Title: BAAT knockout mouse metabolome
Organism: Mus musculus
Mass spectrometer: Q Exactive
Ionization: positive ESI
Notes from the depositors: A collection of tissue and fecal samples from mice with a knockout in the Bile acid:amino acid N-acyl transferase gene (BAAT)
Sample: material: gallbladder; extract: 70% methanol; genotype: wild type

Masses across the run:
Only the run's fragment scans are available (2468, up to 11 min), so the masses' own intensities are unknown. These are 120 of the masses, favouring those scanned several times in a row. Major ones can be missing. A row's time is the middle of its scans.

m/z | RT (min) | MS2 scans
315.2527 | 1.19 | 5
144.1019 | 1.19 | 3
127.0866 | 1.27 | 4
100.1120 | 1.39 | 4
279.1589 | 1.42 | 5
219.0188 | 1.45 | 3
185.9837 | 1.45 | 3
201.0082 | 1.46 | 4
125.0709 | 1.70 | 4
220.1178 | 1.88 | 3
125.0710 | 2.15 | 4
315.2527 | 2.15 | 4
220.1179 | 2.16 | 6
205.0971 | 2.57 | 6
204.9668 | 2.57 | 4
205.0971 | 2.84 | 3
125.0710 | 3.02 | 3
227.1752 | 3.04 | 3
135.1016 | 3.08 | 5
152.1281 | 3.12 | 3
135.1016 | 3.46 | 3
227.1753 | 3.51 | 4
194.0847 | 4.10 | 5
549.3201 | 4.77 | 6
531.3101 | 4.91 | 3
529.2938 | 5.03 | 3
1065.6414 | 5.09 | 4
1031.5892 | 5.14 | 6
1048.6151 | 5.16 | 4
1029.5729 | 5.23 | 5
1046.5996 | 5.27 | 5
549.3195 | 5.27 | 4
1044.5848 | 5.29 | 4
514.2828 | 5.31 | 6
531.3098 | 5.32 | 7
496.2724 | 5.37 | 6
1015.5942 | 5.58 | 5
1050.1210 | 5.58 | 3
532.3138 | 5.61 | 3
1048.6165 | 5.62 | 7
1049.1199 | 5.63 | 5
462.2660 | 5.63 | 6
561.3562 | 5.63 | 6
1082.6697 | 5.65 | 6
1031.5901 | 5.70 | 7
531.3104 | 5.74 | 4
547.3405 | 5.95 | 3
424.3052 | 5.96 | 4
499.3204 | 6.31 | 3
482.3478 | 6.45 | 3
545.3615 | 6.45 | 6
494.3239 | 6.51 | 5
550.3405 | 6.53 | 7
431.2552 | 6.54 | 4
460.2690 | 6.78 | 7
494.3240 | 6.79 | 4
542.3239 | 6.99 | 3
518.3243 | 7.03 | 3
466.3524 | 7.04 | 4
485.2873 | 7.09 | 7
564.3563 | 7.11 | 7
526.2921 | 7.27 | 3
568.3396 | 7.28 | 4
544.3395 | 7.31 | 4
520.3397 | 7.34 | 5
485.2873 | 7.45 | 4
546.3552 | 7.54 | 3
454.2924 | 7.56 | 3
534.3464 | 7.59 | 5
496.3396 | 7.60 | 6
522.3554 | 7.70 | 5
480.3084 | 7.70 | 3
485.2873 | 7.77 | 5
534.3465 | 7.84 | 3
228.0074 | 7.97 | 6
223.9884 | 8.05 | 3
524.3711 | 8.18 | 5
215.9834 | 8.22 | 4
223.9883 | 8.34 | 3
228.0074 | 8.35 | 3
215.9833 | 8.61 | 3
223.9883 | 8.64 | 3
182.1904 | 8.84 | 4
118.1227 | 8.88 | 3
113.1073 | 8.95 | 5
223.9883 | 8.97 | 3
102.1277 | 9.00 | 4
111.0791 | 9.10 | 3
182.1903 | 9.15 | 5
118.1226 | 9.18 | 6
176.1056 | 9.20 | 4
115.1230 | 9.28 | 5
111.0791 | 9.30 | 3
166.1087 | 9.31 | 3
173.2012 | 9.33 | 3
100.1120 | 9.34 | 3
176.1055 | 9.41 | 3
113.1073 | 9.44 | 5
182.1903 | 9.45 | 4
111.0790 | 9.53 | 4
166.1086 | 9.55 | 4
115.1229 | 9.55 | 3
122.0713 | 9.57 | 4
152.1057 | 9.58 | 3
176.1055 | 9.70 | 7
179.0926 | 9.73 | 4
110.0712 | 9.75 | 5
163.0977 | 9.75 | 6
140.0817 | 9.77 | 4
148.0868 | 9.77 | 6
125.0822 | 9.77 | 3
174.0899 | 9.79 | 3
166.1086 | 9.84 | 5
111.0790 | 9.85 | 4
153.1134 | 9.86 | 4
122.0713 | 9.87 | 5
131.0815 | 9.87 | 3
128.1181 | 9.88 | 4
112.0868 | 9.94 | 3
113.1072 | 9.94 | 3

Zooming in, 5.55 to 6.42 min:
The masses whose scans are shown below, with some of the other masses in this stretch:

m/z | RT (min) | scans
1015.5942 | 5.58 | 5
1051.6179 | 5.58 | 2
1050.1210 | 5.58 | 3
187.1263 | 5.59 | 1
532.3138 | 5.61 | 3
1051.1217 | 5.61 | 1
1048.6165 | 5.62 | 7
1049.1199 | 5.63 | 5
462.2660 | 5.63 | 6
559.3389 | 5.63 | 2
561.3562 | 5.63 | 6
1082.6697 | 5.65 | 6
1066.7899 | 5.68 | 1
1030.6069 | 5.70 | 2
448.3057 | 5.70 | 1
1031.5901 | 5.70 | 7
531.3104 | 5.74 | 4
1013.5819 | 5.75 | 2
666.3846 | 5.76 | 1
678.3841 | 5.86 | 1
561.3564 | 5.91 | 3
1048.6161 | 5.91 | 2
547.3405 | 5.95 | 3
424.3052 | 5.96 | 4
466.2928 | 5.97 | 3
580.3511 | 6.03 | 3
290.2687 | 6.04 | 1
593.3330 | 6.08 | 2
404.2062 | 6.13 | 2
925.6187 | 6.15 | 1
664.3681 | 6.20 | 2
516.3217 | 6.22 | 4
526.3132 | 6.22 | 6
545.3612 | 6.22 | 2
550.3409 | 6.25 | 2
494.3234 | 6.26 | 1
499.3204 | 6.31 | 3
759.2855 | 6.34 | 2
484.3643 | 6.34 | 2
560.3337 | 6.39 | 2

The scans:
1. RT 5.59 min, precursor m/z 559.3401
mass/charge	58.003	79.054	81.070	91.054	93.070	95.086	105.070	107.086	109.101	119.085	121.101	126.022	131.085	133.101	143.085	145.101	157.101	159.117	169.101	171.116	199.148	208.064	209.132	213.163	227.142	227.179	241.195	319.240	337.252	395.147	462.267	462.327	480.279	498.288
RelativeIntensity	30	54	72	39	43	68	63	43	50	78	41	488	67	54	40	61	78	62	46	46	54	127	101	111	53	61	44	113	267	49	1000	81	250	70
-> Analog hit: Taurocholic acid | CC(CCC(O)=NCCS(=O)(=O)O)C1CCC2C3C(O)CC4CC(O)CCC4(C)C3CC(O)C12C | [M+NH4]+ | delta +26.0157 | +C2H2. Formula C28H47NO7S, [M+NH4]+. The scaffold is a hypothesis.
Peak formulas, by exact mass:
79.054: C6H7+
81.070: C6H9+
91.054: C7H7+
93.070: C7H9+
95.086: C7H11+
105.070: C8H9+
107.086: C8H11+
109.101: C8H13+
119.085: C9H11+
121.101: C9H13+
126.022: C2H8NO3S+
131.085: C10H11+
133.101: C10H13+
143.085: C11H11+
145.101: C11H13+
157.101: C12H13+
159.117: C12H15+
169.101: C13H13+
171.116: C13H15+
199.148: C15H19+
208.064: C7H14NO4S+
213.163: C16H21+
227.142: C16H19O+
227.179: C17H23+
241.195: C18H25+
337.252: C16H37N2O3S+
462.267: C26H40NO4S+
480.279: C26H42NO5S+
498.288: C26H44NO6S+ loss of C2H7NO

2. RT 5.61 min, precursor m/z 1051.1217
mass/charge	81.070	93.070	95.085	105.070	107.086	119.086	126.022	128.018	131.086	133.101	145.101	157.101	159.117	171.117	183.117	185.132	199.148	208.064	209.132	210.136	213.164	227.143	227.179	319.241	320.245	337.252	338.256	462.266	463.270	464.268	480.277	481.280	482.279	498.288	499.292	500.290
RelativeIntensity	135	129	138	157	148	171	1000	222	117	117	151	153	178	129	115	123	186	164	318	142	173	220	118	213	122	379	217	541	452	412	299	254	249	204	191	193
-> Small ions: 171.117 C13H15+, 159.117 C12H15+, 157.101 C12H13+, 145.101 C11H13+, 133.101 C10H13+, 131.086 C10H11+, 119.086 C9H11+, 107.086 C8H11+, 105.070 C8H9+, 95.085 C7H11+, 93.070 C7H9+, 81.070 C6H9+.

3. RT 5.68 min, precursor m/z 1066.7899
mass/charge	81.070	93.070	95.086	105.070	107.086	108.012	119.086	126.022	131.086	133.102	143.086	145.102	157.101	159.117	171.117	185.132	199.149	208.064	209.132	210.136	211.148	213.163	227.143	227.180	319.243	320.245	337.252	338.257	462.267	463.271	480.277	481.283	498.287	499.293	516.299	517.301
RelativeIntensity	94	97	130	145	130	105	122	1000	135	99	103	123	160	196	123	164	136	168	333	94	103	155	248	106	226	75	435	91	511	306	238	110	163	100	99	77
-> Small ions: 159.117 C12H15+, 157.101 C12H13+, 143.086 C11H11+, 107.086 C8H11+, 105.070 C8H9+, 95.086 C7H11+, 93.070 C7H9+, 81.070 C6H9+.

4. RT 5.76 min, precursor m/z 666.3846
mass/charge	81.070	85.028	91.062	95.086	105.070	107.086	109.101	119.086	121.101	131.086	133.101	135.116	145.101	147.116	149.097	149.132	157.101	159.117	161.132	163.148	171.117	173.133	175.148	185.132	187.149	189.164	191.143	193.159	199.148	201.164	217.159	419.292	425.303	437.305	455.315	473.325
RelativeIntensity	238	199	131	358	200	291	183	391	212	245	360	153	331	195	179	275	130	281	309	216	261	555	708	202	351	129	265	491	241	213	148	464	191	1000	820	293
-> Ion C35H56NO11+, likely [M+NH4]+ of C35H52O11; structure open. (p = 0.95).
Peak formulas, by exact mass:
81.070: C6H9+
85.028: C4H5O2+
95.086: C7H11+
105.070: C8H9+
107.086: C8H11+
109.101: C8H13+
119.086: C9H11+
121.101: C9H13+
131.086: C10H11+
133.101: C10H13+
135.116: C10H15+
145.101: C11H13+
147.116: C11H15+
149.097: C10H13O+
149.132: C11H17+
157.101: C12H13+
159.117: C12H15+
161.132: C12H17+
163.148: C12H19+
171.117: C13H15+
173.133: C13H17+
175.148: C13H19+
185.132: C14H17+
187.149: C14H19+
189.164: C14H21+
191.143: C13H19O+
193.159: C13H21O+
199.148: C15H19+
201.164: C15H21+
217.159: C15H21O+
437.305: C29H41O3+
455.315: C29H43O4+
473.325: C29H45O5+ loss of C6H11NO6

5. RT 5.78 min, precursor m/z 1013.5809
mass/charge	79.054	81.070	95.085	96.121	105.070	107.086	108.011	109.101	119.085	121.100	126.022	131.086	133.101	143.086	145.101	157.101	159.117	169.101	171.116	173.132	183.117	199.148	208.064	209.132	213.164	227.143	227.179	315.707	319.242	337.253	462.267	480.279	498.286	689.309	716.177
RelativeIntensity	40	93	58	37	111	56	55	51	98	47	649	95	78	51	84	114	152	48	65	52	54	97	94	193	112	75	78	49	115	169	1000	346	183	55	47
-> Composition C52H89N2O13S2+; not identified further. Another ion of the same compound would help confirm this. (p = 0.90).
Peak formulas, by exact mass:
79.054: C6H7+
81.070: C6H9+
95.085: C7H11+
105.070: C8H9+
107.086: C8H11+
108.011: C2H6NO2S+
109.101: C8H13+
119.085: C9H11+
121.100: C9H13+
126.022: C2H8NO3S+
131.086: C10H11+
133.101: C10H13+
143.086: C11H11+
145.101: C11H13+
157.101: C12H13+
159.117: C12H15+
169.101: C13H13+
171.116: C13H15+
173.132: C13H17+
183.117: C14H15+
199.148: C15H19+
208.064: C7H14NO4S+
213.164: C16H21+
227.143: C16H19O+
227.179: C17H23+
337.253: C24H33O+
462.267: C26H40NO4S+

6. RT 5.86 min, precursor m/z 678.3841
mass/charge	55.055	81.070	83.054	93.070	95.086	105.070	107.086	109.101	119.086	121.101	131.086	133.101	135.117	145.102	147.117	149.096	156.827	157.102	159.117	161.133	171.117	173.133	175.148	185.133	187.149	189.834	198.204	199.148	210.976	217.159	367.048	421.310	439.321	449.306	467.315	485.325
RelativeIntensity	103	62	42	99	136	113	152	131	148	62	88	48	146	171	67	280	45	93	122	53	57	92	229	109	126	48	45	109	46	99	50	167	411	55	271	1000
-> Ion C36H56NO11+, likely [M+NH4]+ of C36H52O11; structure open. (p = 0.96).
Peak formulas, by exact mass:
55.055: C4H7+
81.070: C6H9+
93.070: C7H9+
95.086: C7H11+
105.070: C8H9+
107.086: C8H11+
109.101: C8H13+
119.086: C9H11+
121.101: C9H13+
131.086: C10H11+
133.101: C10H13+
135.117: C10H15+
145.102: C11H13+
147.117: C11H15+
149.096: C10H13O+
157.102: C12H13+
159.117: C12H15+
161.133: C12H17+
171.117: C13H15+
173.133: C13H17+
175.148: C13H19+
185.133: C14H17+
187.149: C14H19+
199.148: C15H19+
217.159: C15H21O+
421.310: C29H41O2+
439.321: C29H43O3+
467.315: C30H43O4+
485.325: C30H45O5+ loss of C6H11NO6

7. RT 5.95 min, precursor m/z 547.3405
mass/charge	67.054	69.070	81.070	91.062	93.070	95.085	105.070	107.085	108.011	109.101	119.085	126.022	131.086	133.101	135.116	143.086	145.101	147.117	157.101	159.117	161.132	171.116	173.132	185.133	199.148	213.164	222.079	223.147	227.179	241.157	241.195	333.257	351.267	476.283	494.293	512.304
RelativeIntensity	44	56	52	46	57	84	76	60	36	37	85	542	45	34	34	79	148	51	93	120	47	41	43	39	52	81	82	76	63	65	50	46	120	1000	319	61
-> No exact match. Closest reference: Taurocholic acid, CC(CCC(O)=NCCS(=O)(=O)O)C1CCC2C3C(O)CC4CC(O)CCC4(C)C3CC(O)C12C ([M+NH4]+ 533.3255), shifted by +14.0157 (+CH2). So [M+NH4]+ of C27H47NO7S. Suggests one more CH2 (methylated form or homolog). The link is tentative.
Peak formulas, by exact mass:
67.054: C5H7+
69.070: C5H9+
81.070: C6H9+
93.070: C7H9+
95.085: C7H11+
105.070: C8H9+
107.085: C8H11+
109.101: C8H13+
119.085: C9H11+
126.022: C2H8NO3S+
131.086: C10H11+
133.101: C10H13+
135.116: C10H15+
143.086: C11H11+
145.101: C11H13+
147.117: C11H15+
157.101: C12H13+
159.117: C12H15+
161.132: C12H17+
171.116: C13H15+
173.132: C13H17+
185.133: C14H17+
199.148: C15H19+
213.164: C16H21+
222.079: C8H16NO4S+
227.179: C17H23+
241.195: C18H25+
476.283: C27H42NO4S+
494.293: C27H44NO5S+ loss of 2 H2O + NH3
512.304: C27H46NO6S+ loss of H2O + NH3

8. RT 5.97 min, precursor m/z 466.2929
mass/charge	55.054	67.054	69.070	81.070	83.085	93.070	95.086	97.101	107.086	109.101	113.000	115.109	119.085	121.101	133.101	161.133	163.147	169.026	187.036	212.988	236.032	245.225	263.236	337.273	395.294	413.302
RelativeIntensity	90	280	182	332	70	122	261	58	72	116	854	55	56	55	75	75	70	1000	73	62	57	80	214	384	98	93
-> Tentatively CCCCCC=CCC=CCCCCCCCC(=O)OCC(O)COP(=O)(O)OC or a related isomer (C22H41O7P, [M+NH4]+). (p = 0.59). Class: Glycerophospholipids.
Peak formulas, by exact mass:
55.054: C4H7+
67.054: C5H7+
69.070: C5H9+
81.070: C6H9+
83.085: C6H11+
93.070: C7H9+
95.086: C7H11+
97.101: C7H13+
107.086: C8H11+
109.101: C8H13+
113.000: CH6O4P+
119.085: C9H11+
121.101: C9H13+
133.101: C10H13+
161.133: C12H17+
163.147: C12H19+
169.026: C4H10O5P+
187.036: C4H12O6P+
236.032: C7H11NO6P+
245.225: C18H29+
263.236: C18H31O+
337.273: C21H37O3+

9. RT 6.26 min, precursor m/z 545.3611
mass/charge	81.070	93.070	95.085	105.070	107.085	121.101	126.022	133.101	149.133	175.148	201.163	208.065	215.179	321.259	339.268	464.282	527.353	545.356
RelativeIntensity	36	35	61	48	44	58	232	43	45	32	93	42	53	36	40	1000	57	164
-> Ion C28H53N2O6S+, likely [M+NH4]+ of C28H49NO6S; structure open. (p = 0.91). Class: Steroids and steroid derivatives.
Chance of each structure for C28H49NO6S [M+NH4]+:
CCOC1CCC2(C)C(C1)CC(O)C1C2CCC2(C)C(C(C)CCC(=O)NCCS(=O)(=O)O)CCC12: 0.07
CCOC1CC2CC(O)CCC2(C)C2CCC3(C)C(C(C)CCC(=O)NCCS(=O)(=O)O)CCC3C12: 0.06
CCOS(=O)(=O)CCNC(=O)CCC(C)C1CCC2C3C(O)CC4CC(O)CCC4(C)C3CCC12C: 0.05
COC1CCC2(C)C(C1)CC(OC)C1C2CCC2(C)C(C(C)CCC(=O)NCCS(=O)(=O)O)CCC12: 0.03
not listed: 0.79
Peak formulas, by exact mass:
95.085: C7H11+
105.070: C8H9+
107.085: C8H11+
121.101: C9H13+
126.022: C2H8NO3S+
133.101: C10H13+
149.133: C11H17+
201.163: C15H21+
208.065: C7H14NO4S+
215.179: C16H23+
464.282: C26H42NO4S+
527.353: C28H51N2O5S+ loss of H2O
545.356: C28H53N2O6S+ precursor

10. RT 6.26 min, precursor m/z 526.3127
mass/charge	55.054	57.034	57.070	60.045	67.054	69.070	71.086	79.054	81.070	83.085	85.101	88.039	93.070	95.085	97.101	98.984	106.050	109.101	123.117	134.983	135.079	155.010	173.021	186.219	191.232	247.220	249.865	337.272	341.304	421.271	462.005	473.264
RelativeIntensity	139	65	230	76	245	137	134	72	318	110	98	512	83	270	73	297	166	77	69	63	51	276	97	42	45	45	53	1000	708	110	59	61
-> Probably LPS 18:0, C24H48NO9P, as [M+H]+. (p = 0.82).
Peak formulas, by exact mass:
55.054: C4H7+
57.034: C3H5O+
57.070: C4H9+
60.045: C2H6NO+
67.054: C5H7+
69.070: C5H9+
71.086: C5H11+
79.054: C6H7+
81.070: C6H9+
83.085: C6H11+
85.101: C6H13+
88.039: C3H6NO2+
93.070: C7H9+
95.085: C7H11+
97.101: C7H13+
98.984: H4O4P+
106.050: C3H8NO3+
109.101: C8H13+
123.117: C9H15+
135.079: C9H11O+
155.010: C3H8O5P+
173.021: C3H10O6P+
337.272: C21H37O3+
341.304: C21H41O3+ loss of C3H8NO6P
421.271: C21H42O6P+ loss of C3H7NO3

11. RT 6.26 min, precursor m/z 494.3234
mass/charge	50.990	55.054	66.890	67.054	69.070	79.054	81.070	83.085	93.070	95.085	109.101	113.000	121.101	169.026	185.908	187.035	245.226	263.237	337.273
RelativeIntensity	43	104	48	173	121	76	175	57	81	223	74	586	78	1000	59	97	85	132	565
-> Ion C24H49NO7P+, likely [M+NH4]+ of C24H45O7P; structure open. (p = 0.77). Class: Glycerophospholipids.
Peak formulas, by exact mass:
55.054: C4H7+
67.054: C5H7+
69.070: C5H9+
79.054: C6H7+
81.070: C6H9+
83.085: C6H11+
93.070: C7H9+
95.085: C7H11+
109.101: C8H13+
113.000: CH6O4P+
121.101: C9H13+
169.026: C4H10O5P+
245.226: C18H29+
263.237: C18H31O+
337.273: C21H37O3+

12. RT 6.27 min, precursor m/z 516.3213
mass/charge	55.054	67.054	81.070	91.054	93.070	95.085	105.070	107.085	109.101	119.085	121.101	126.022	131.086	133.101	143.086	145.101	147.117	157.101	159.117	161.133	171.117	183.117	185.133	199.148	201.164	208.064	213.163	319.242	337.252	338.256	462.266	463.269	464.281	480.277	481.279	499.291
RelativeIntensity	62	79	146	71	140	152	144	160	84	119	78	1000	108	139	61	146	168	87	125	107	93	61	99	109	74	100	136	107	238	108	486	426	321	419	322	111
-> Small ions: 171.117 C13H15+, 161.133 C12H17+, 159.117 C12H15+, 157.101 C12H13+, 147.117 C11H15+, 145.101 C11H13+, 133.101 C10H13+, 131.086 C10H11+, 121.101 C9H13+, 119.085 C9H11+, 109.101 C8H13+, 107.085 C8H11+, 105.070 C8H9+, 95.085 C7H11+, 93.070 C7H9+, 91.054 C7H7+, 81.070 C6H9+, 67.054 C5H7+, 55.054 C4H7+.

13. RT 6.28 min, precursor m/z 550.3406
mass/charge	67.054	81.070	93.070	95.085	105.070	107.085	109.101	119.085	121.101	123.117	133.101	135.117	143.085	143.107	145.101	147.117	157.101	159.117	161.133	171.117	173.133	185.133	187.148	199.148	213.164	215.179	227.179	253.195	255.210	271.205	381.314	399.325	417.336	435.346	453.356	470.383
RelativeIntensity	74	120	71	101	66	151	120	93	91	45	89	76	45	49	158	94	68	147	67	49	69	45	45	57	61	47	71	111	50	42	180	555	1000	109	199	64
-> Composition C27H52NO8S+; not identified further.

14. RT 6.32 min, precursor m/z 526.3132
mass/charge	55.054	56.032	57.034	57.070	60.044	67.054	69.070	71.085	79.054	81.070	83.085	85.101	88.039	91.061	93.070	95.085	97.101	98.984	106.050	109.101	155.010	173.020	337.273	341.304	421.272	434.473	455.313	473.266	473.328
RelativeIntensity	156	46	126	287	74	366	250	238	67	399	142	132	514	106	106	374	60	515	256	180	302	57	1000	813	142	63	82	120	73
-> Probably LPS 18:0, C24H48NO9P, as [M+H]+. (p = 0.82).
Peak formulas, by exact mass:
55.054: C4H7+
57.034: C3H5O+
57.070: C4H9+
60.044: C2H6NO+
67.054: C5H7+
69.070: C5H9+
71.085: C5H11+
79.054: C6H7+
81.070: C6H9+
83.085: C6H11+
85.101: C6H13+
88.039: C3H6NO2+
93.070: C7H9+
95.085: C7H11+
97.101: C7H13+
98.984: H4O4P+
106.050: C3H8NO3+
109.101: C8H13+
155.010: C3H8O5P+
173.020: C3H10O6P+
337.273: C21H37O3+
341.304: C21H41O3+ loss of C3H8NO6P
421.272: C21H42O6P+ loss of C3H7NO3
455.313: C22H48O7P+ loss of C2HNO2
473.266: C24H42O7P+ loss of 2 H2O + NH3

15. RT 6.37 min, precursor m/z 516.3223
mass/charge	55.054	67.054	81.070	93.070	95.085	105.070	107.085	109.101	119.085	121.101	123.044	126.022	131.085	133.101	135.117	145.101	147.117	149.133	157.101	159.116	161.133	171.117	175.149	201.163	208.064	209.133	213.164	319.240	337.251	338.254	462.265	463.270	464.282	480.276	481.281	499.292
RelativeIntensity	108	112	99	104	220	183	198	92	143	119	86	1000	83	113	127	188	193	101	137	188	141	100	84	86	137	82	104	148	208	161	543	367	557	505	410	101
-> Small ions: 171.117 C13H15+, 161.133 C12H17+, 159.116 C12H15+, 157.101 C12H13+, 149.133 C11H17+, 147.117 C11H15+, 145.101 C11H13+, 135.117 C10H15+, 133.101 C10H13+, 131.085 C10H11+, 123.044 C7H7O2+, 121.101 C9H13+, 119.085 C9H11+, 109.101 C8H13+, 107.085 C8H11+, 105.070 C8H9+, 95.085 C7H11+, 93.070 C7H9+, 81.070 C6H9+, 67.054 C5H7+, 55.054 C4H7+.

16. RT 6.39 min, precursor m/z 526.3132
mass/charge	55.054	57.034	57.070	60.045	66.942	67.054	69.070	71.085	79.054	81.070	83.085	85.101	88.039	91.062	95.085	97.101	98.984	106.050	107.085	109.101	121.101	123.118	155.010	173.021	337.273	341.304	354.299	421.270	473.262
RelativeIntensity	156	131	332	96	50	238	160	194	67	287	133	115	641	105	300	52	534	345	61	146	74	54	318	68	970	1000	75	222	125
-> Probably LPS 18:0, C24H48NO9P, as [M+H]+. (p = 0.82).
Peak formulas, by exact mass:
55.054: C4H7+
57.034: C3H5O+
57.070: C4H9+
60.045: C2H6NO+
67.054: C5H7+
69.070: C5H9+
71.085: C5H11+
79.054: C6H7+
81.070: C6H9+
83.085: C6H11+
85.101: C6H13+
88.039: C3H6NO2+
95.085: C7H11+
97.101: C7H13+
98.984: H4O4P+
106.050: C3H8NO3+
107.085: C8H11+
109.101: C8H13+
121.101: C9H13+
155.010: C3H8O5P+
173.021: C3H10O6P+
337.273: C21H37O3+
341.304: C21H41O3+ loss of C3H8NO6P
354.299: C21H40NO3+ loss of C3H9O6P
421.270: C21H42O6P+ loss of C3H7NO3

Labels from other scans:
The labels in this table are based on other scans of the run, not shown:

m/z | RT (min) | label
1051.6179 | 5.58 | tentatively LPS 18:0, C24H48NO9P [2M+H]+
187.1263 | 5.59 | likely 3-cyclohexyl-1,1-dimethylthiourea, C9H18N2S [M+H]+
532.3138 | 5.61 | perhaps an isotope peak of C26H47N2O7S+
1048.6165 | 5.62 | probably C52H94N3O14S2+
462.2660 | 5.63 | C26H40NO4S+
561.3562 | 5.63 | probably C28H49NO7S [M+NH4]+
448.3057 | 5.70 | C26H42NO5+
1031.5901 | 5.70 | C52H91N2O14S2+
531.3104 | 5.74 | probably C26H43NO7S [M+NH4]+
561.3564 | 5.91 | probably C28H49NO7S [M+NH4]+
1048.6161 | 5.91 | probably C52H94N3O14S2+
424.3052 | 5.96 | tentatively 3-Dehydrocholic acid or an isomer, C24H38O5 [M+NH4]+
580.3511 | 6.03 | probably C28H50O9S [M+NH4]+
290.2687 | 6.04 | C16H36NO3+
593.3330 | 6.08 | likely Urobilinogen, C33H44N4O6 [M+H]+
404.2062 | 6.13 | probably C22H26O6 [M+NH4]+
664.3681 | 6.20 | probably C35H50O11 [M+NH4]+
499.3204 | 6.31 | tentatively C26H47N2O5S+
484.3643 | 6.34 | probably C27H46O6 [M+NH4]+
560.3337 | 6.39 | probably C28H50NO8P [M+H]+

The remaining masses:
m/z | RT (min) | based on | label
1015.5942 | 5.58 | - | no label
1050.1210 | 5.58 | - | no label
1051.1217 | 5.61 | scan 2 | no label
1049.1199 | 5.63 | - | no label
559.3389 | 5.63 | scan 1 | probably C28H47NO7S [M+NH4]+
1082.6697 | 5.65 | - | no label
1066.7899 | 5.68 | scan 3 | no label
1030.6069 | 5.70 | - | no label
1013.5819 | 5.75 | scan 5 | probably C52H89N2O13S2+
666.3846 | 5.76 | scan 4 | probably C35H52O11 [M+NH4]+
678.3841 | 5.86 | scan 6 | probably C36H52O11 [M+NH4]+
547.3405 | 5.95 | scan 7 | probably C27H47NO7S [M+NH4]+
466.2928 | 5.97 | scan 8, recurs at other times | tentatively CCCCCC=CCC=CCCCCCCCC(=O)OCC(O)COP(=O)(O)OC or an isomer, C22H41O7P [M+NH4]+ (perhaps background, or a peak's tail)
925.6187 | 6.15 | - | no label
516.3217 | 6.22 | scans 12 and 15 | no label
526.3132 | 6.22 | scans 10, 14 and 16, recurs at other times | likely LPS 18:0, C24H48NO9P [M+H]+ (perhaps background, or a peak's tail)
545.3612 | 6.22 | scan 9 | probably C28H49NO6S [M+NH4]+
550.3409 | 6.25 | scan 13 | probably C27H52NO8S+
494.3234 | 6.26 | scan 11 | probably C24H45O7P [M+NH4]+
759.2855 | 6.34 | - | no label